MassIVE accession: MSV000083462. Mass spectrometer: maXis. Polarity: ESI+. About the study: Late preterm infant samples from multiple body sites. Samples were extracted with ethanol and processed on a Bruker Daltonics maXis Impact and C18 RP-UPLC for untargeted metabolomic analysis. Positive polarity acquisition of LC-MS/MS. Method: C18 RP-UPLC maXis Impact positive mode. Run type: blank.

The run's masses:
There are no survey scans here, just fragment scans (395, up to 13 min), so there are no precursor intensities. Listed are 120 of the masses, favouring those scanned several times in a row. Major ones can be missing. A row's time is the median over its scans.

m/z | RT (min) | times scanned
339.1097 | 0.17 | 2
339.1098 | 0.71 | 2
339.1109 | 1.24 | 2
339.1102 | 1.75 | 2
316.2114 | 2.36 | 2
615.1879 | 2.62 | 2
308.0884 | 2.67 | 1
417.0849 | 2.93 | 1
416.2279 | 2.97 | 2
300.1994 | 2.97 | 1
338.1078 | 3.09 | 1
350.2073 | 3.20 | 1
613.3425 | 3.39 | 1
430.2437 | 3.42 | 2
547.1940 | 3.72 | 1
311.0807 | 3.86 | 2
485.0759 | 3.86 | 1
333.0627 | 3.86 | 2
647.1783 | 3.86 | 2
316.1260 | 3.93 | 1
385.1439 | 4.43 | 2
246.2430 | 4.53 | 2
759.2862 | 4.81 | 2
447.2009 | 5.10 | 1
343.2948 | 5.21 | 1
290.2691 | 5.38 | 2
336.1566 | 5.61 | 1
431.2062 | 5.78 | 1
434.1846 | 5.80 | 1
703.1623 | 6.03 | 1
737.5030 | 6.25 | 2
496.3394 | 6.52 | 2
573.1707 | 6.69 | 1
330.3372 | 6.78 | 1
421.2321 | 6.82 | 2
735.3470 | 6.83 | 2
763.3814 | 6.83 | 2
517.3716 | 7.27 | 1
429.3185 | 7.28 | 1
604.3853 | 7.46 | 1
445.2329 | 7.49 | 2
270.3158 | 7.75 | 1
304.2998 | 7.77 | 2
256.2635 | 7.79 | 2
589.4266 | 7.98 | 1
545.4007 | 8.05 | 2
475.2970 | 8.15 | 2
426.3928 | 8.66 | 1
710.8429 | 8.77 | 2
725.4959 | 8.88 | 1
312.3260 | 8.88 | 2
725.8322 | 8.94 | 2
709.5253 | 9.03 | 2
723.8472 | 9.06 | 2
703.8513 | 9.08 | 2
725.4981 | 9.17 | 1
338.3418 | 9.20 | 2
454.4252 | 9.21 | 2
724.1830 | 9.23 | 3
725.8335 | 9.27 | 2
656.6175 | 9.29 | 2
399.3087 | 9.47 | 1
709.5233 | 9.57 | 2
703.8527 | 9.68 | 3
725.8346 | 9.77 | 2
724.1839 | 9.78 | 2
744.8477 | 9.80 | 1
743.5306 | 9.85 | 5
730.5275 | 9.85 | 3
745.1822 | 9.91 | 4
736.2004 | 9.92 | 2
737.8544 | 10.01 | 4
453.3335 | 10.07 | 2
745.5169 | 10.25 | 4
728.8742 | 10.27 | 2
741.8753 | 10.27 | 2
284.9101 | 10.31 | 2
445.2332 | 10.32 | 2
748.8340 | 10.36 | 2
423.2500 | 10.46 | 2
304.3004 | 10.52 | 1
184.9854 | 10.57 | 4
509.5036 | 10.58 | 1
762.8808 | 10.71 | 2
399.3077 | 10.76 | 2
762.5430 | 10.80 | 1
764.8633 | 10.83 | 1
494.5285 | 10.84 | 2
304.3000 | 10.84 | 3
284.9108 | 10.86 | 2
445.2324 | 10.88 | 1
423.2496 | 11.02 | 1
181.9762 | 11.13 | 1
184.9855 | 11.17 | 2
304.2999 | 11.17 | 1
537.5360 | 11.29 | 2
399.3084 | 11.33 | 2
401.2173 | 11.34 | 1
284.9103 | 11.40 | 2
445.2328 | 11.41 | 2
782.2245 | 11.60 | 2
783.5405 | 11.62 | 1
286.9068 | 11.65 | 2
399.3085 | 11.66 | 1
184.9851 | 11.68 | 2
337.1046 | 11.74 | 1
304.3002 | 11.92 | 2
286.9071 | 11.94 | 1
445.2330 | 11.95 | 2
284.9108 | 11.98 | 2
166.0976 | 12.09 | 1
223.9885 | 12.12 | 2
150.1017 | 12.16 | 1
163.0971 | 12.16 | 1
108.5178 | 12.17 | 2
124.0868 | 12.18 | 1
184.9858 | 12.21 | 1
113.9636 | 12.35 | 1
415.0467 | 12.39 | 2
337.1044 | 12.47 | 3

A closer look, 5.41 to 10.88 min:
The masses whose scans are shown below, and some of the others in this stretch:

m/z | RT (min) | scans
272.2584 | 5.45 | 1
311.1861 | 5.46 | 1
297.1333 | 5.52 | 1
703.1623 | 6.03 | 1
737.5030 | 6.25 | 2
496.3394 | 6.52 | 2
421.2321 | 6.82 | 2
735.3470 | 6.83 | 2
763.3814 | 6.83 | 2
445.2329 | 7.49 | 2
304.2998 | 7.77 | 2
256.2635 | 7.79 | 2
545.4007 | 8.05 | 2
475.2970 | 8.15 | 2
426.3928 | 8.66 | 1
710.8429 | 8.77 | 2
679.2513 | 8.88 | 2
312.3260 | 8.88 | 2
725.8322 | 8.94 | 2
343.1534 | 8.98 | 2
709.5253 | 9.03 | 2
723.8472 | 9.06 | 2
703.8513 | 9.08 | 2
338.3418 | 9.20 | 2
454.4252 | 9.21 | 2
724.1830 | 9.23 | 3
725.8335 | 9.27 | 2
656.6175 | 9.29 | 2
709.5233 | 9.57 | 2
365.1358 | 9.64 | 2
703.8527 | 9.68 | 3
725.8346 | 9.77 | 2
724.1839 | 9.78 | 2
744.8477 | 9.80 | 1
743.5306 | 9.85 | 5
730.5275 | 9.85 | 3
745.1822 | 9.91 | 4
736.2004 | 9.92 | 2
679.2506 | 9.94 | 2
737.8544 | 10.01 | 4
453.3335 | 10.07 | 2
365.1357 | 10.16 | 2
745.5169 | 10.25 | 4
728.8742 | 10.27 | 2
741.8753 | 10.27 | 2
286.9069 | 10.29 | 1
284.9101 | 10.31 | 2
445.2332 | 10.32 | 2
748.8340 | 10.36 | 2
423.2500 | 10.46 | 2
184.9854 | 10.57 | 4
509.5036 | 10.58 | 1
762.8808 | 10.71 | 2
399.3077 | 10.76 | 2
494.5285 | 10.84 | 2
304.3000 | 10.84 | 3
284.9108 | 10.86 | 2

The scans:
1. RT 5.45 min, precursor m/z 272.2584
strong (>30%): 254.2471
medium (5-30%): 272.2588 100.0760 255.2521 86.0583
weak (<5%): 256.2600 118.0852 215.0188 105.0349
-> Likely formula C16H33NO2 ([M+H]+, ion C16H34NO2+). Estimated probability 0.81.
Chance of each structure for C16H33NO2 [M+H]+:
0.11 CCCCCCCCCCCCN1CCOC(O)C1 (in silico)
0.89 something else
Peak assignments:
272.2588 = C16H34NO2+ precursor
254.2471 = C16H32NO+ (loss of H2O)
100.0760 = C5H10NO+

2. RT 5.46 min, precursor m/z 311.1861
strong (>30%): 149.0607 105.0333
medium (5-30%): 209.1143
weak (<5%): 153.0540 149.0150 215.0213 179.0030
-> Likely formula C17H26O5 ([M+H]+, ion C17H27O5+). Estimated probability 0.99.
Chance of each structure for C17H26O5 [M+H]+:
0.18 2-[2-(2-butoxyethoxy)ethoxy]ethyl benzoate, CCCCOCCOCCOCCOC(=O)c1ccccc1 (in silico)
0.82 something else
Peak assignments:
153.0540 = C8H9O3+
149.0607 = C9H9O2+
105.0333 = C7H5O+

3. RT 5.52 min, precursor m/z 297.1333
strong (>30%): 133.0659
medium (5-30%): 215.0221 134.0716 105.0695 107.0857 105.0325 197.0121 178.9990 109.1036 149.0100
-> Likely formula C15H20O6 ([M+H]+, ion C15H21O6+). Estimated probability 0.90.
Peak assignments:
149.0100 = C4H5O6+
133.0659 = C9H9O+
107.0857 = C8H11+
105.0695 = C8H9+
105.0325 = C7H5O+

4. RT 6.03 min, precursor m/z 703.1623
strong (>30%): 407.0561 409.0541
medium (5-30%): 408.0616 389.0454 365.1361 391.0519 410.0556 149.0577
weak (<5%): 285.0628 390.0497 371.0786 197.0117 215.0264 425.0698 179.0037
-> Level 4: C28H32FN2O18+.
Peak assignments:
149.0577 = C4H9N2O4+

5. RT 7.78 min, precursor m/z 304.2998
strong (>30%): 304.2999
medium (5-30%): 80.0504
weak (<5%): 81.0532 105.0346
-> The ion is C21H38N+. Estimated probability 0.92. Likely class: Pyridines and derivatives.
Peak assignments:
304.2999 = C21H38N+ precursor
80.0504 = C5H6N+

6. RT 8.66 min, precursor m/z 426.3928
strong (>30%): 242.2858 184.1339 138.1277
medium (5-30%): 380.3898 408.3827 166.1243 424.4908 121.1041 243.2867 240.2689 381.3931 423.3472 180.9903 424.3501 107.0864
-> Likely formula C26H51NO3 ([M+H]+, ion C26H52NO3+). Estimated probability 0.97. Likely class: Fatty Acyls.
Chance of each structure for C26H51NO3 [M+H]+:
0.18 CCCCCCCCCCCCCCCCNC(=O)CCCCCCCCC(=O)O (in silico)
0.82 something else
Peak assignments:
408.3827 = C26H50NO2+ (loss of H2O)
380.3898 = C25H50NO+ (loss of CH2O2)
242.2858 = C16H36N+
240.2689 = C16H34N+
184.1339 = C10H18NO2+
166.1243 = C10H16NO+
138.1277 = C9H16N+
107.0864 = C8H11+

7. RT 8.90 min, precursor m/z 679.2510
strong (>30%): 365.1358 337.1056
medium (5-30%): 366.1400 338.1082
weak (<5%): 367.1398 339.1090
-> Tentative formulas, best first: C29H43O18+ 0.12.

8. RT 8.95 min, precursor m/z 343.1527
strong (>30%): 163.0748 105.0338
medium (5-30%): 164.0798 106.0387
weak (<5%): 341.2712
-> Tentatively Di(propylene glycol) dibenzoate, CC(COCC(C)OC(=O)c1ccccc1)OC(=O)c1ccccc1 (C20H22O5, [M+H]+). Estimated probability 0.61. Likely class: Benzene and substituted derivatives.
Chance of each structure for C20H22O5 [M+H]+:
0.61 Di(propylene glycol) dibenzoate, CC(COCC(C)OC(=O)c1ccccc1)OC(=O)c1ccccc1
0.11 2-(2-benzoyloxypropoxy)propyl benzoate, CC(COC(=O)c1ccccc1)OCC(C)OC(=O)c1ccccc1
0.10 3-(3-benzoyloxypropoxy)propyl benzoate, O=C(OCCCOCCCOC(=O)c1ccccc1)c1ccccc1
0.09 2-(1-benzoyloxypropan-2-yloxy)propyl benzoate, CC(COC(=O)c1ccccc1)OC(C)COC(=O)c1ccccc1
0.09 something else
Peak assignments:
163.0748 = C10H11O2+
105.0338 = C7H5O+

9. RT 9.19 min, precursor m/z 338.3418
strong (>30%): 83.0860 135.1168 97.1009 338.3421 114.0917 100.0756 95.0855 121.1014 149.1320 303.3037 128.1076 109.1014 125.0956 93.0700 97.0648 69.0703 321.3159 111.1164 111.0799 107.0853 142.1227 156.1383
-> Likely formula C22H43NO ([M+H]+, ion C22H44NO+). Estimated probability 0.97.
Peak assignments:
338.3421 = C22H44NO+ precursor
321.3159 = C22H41O+ (loss of NH3)
303.3037 = C22H39+ (loss of H2O + NH3)
156.1383 = C9H18NO+
149.1320 = C11H17+
142.1227 = C8H16NO+
135.1168 = C10H15+
128.1076 = C7H14NO+
125.0956 = C8H13O+
121.1014 = C9H13+
114.0917 = C6H12NO+
111.1164 = C8H15+
111.0799 = C7H11O+
109.1014 = C8H13+
107.0853 = C8H11+
100.0756 = C5H10NO+
97.1009 = C7H13+
97.0648 = C6H9O+
95.0855 = C7H11+
93.0700 = C7H9+
83.0860 = C6H11+
69.0703 = C5H9+

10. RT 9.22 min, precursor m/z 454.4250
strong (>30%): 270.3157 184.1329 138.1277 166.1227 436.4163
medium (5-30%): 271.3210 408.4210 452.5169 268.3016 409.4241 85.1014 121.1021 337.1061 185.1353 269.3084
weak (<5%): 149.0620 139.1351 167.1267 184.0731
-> Tentatively 10-(octadecylamino)-10-oxodecanoic acid, CCCCCCCCCCCCCCCCCCNC(=O)CCCCCCCCC(=O)O or a related isomer (C28H55NO3, [M+H]+). Estimated probability 0.68.
Peak assignments:
436.4163 = C28H54NO2+ (loss of H2O)
408.4210 = C27H54NO+ (loss of CH2O2)
270.3157 = C18H40N+
268.3016 = C18H38N+
184.1329 = C10H18NO2+
166.1227 = C10H16NO+
138.1277 = C9H16N+
121.1021 = C9H13+
85.1014 = C6H13+

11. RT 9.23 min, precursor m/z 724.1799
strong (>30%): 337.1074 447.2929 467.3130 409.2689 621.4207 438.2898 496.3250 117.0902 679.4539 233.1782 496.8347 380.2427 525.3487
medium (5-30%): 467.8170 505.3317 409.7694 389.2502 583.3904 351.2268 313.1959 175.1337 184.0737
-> Unassigned.

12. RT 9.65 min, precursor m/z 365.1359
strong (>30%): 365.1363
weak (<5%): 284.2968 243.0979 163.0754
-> Tentative composition C20H22NaO5+. A better scan would help confirm this. Estimated probability 0.89.
Peak assignments:
365.1363 = C20H22NaO5+ precursor
243.0979 = C13H16NaO3+
163.0754 = C10H11O2+

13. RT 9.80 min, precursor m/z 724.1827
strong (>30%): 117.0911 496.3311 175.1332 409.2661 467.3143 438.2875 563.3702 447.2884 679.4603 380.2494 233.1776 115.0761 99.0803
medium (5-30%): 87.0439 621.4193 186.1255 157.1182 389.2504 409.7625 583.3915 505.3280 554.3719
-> Small ions: 87.0439 C4H7O2+.

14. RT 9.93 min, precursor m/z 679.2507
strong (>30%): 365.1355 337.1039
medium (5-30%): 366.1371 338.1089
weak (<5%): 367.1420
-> Tentative formulas, best first: C40H39O10+ 0.08.

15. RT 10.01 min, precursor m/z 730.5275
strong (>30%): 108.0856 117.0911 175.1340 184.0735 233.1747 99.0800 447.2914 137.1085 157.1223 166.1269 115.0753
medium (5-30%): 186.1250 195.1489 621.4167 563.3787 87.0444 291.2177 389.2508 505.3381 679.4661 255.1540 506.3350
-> Small ions: 137.1085 C8H13N2+, 87.0444 C4H7O2+.

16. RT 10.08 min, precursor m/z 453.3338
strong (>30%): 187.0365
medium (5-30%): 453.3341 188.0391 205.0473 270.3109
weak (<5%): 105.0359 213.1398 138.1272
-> Tentative composition C28H46NaO3+. Estimated probability 0.58.
Chance of each structure for C28H46O3 [M+Na]+:
0.11 Cc1c(O)cc2c(c1C=O)OC(C)(CCCC(C)CCCC(C)CCCC(C)C)CC2
0.10 Cc1cc(O)c(C=O)c2c1OC(C)(CCCC(C)CCCC(C)CCCC(C)C)CC2
0.06 CC(=O)c1c(O)ccc2c1OC(C)(CCCC(C)CCCC(C)CCCC(C)C)CC2
0.04 CC(=O)c1cc2c(cc1O)OC(C)(CCCC(C)CCCC(C)CCCC(C)C)CC2
0.69 something else
Peak assignments:
453.3341 = C28H46NaO3+ precursor
187.0365 = C9H8NaO3+

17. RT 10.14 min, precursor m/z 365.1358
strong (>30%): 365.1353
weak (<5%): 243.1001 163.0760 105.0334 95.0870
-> Tentative composition C20H22NaO5+. A better scan would help confirm this. Estimated probability 0.87.
Peak assignments:
365.1353 = C20H22NaO5+ precursor
163.0760 = C10H11O2+
105.0334 = C7H5O+
95.0870 = C7H11+

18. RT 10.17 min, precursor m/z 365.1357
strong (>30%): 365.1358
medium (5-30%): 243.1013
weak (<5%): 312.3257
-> Tentative composition C20H22NaO5+. A better scan would help confirm this. Estimated probability 0.82.

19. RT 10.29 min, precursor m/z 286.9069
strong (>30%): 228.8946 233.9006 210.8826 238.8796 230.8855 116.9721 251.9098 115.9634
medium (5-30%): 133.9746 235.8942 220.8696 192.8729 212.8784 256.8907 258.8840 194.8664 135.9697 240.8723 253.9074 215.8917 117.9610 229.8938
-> Reads as inorganic or metal-containing ion. Estimated probability 0.80.

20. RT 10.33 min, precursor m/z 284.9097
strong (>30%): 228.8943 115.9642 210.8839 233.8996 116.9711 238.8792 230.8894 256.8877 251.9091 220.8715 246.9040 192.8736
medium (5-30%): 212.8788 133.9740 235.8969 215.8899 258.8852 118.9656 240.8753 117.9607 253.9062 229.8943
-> Reads as inorganic or metal-containing ion. Estimated probability 0.80.

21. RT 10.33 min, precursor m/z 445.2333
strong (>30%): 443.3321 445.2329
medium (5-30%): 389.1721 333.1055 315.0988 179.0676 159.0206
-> Tentative composition C20H39NaO7P+. Much of the strong signal is not assigned to this ion.

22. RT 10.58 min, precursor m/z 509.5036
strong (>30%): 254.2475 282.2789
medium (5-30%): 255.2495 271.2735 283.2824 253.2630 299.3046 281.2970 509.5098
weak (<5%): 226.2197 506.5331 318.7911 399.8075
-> Likely formula C32H64N2O2 ([M+H]+, ion C32H65N2O2+). Estimated probability 0.94.
Chance of each structure for C32H64N2O2 [M+H]+:
0.50 N-[2-(tetradecanoylamino)ethyl]hexadecanamide, CCCCCCCCCCCCCCCC(=O)NCCNC(=O)CCCCCCCCCCCCC
0.50 something else
Peak assignments:
509.5098 = C32H65N2O2+ precursor
299.3046 = C18H39N2O+
282.2789 = C18H36NO+
281.2970 = C18H37N2+
271.2735 = C16H35N2O+
254.2475 = C16H32NO+
253.2630 = C16H33N2+

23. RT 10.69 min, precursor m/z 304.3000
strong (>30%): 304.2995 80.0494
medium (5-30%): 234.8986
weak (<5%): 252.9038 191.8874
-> The ion is C21H38N+. Estimated probability 0.98. Likely class: Pyridines and derivatives.
Peak assignments:
304.2995 = C21H38N+ precursor
80.0494 = C5H6N+

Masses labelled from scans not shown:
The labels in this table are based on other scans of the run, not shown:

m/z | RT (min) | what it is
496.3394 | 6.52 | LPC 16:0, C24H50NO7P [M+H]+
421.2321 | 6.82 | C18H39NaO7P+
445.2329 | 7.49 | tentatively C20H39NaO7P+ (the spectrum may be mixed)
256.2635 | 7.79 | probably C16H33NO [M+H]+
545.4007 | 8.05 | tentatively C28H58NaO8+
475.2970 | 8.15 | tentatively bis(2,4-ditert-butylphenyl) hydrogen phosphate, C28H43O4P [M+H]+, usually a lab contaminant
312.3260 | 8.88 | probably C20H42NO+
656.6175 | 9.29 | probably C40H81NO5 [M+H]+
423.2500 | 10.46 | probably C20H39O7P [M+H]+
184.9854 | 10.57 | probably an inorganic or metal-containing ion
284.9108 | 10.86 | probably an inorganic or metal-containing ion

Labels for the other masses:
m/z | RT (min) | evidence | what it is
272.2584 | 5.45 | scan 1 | probably C16H33NO2 [M+H]+
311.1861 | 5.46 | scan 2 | probably C17H26O5 [M+H]+
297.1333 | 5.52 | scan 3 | probably C15H20O6 [M+H]+
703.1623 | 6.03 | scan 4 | C28H32FN2O18+
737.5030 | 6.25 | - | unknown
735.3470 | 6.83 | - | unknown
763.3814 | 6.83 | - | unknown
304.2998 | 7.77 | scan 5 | C21H38N+
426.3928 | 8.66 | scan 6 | probably C26H51NO3 [M+H]+
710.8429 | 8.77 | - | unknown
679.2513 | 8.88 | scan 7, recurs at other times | unknown (perhaps background, or a peak's tail)
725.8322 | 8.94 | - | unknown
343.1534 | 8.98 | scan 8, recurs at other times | tentatively Di(propylene glycol) dibenzoate, C20H22O5 [M+H]+, usually a lab contaminant (perhaps background, or a peak's tail)
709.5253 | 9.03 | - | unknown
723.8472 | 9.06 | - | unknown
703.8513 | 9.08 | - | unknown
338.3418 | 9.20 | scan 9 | probably C22H43NO [M+H]+
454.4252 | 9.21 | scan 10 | tentatively 10-(octadecylamino)-10-oxodecanoic acid or an isomer, C28H55NO3 [M+H]+, usually a lab contaminant
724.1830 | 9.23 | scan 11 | unknown
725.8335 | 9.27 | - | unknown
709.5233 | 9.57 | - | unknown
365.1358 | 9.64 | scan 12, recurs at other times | tentatively C20H22NaO5+ (perhaps background, or a peak's tail)
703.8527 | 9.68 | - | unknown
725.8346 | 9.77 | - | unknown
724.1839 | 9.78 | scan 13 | unknown
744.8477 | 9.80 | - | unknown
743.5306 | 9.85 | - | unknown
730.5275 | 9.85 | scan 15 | unknown
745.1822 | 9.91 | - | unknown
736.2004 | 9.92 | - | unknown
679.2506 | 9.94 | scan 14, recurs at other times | unknown (perhaps background, or a peak's tail)
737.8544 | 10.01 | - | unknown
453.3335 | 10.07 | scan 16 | tentatively C28H46NaO3+
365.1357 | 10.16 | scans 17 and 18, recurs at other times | tentatively C20H22NaO5+ (perhaps background, or a peak's tail)
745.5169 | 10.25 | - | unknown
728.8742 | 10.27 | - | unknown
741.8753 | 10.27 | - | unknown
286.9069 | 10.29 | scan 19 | probably an inorganic or metal-containing ion
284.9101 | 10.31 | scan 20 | probably an inorganic or metal-containing ion
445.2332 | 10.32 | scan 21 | tentatively C20H39NaO7P+ (the spectrum may be mixed)
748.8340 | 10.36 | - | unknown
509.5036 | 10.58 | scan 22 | probably C32H64N2O2 [M+H]+
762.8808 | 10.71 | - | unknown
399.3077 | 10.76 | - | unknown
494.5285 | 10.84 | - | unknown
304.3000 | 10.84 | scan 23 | C21H38N+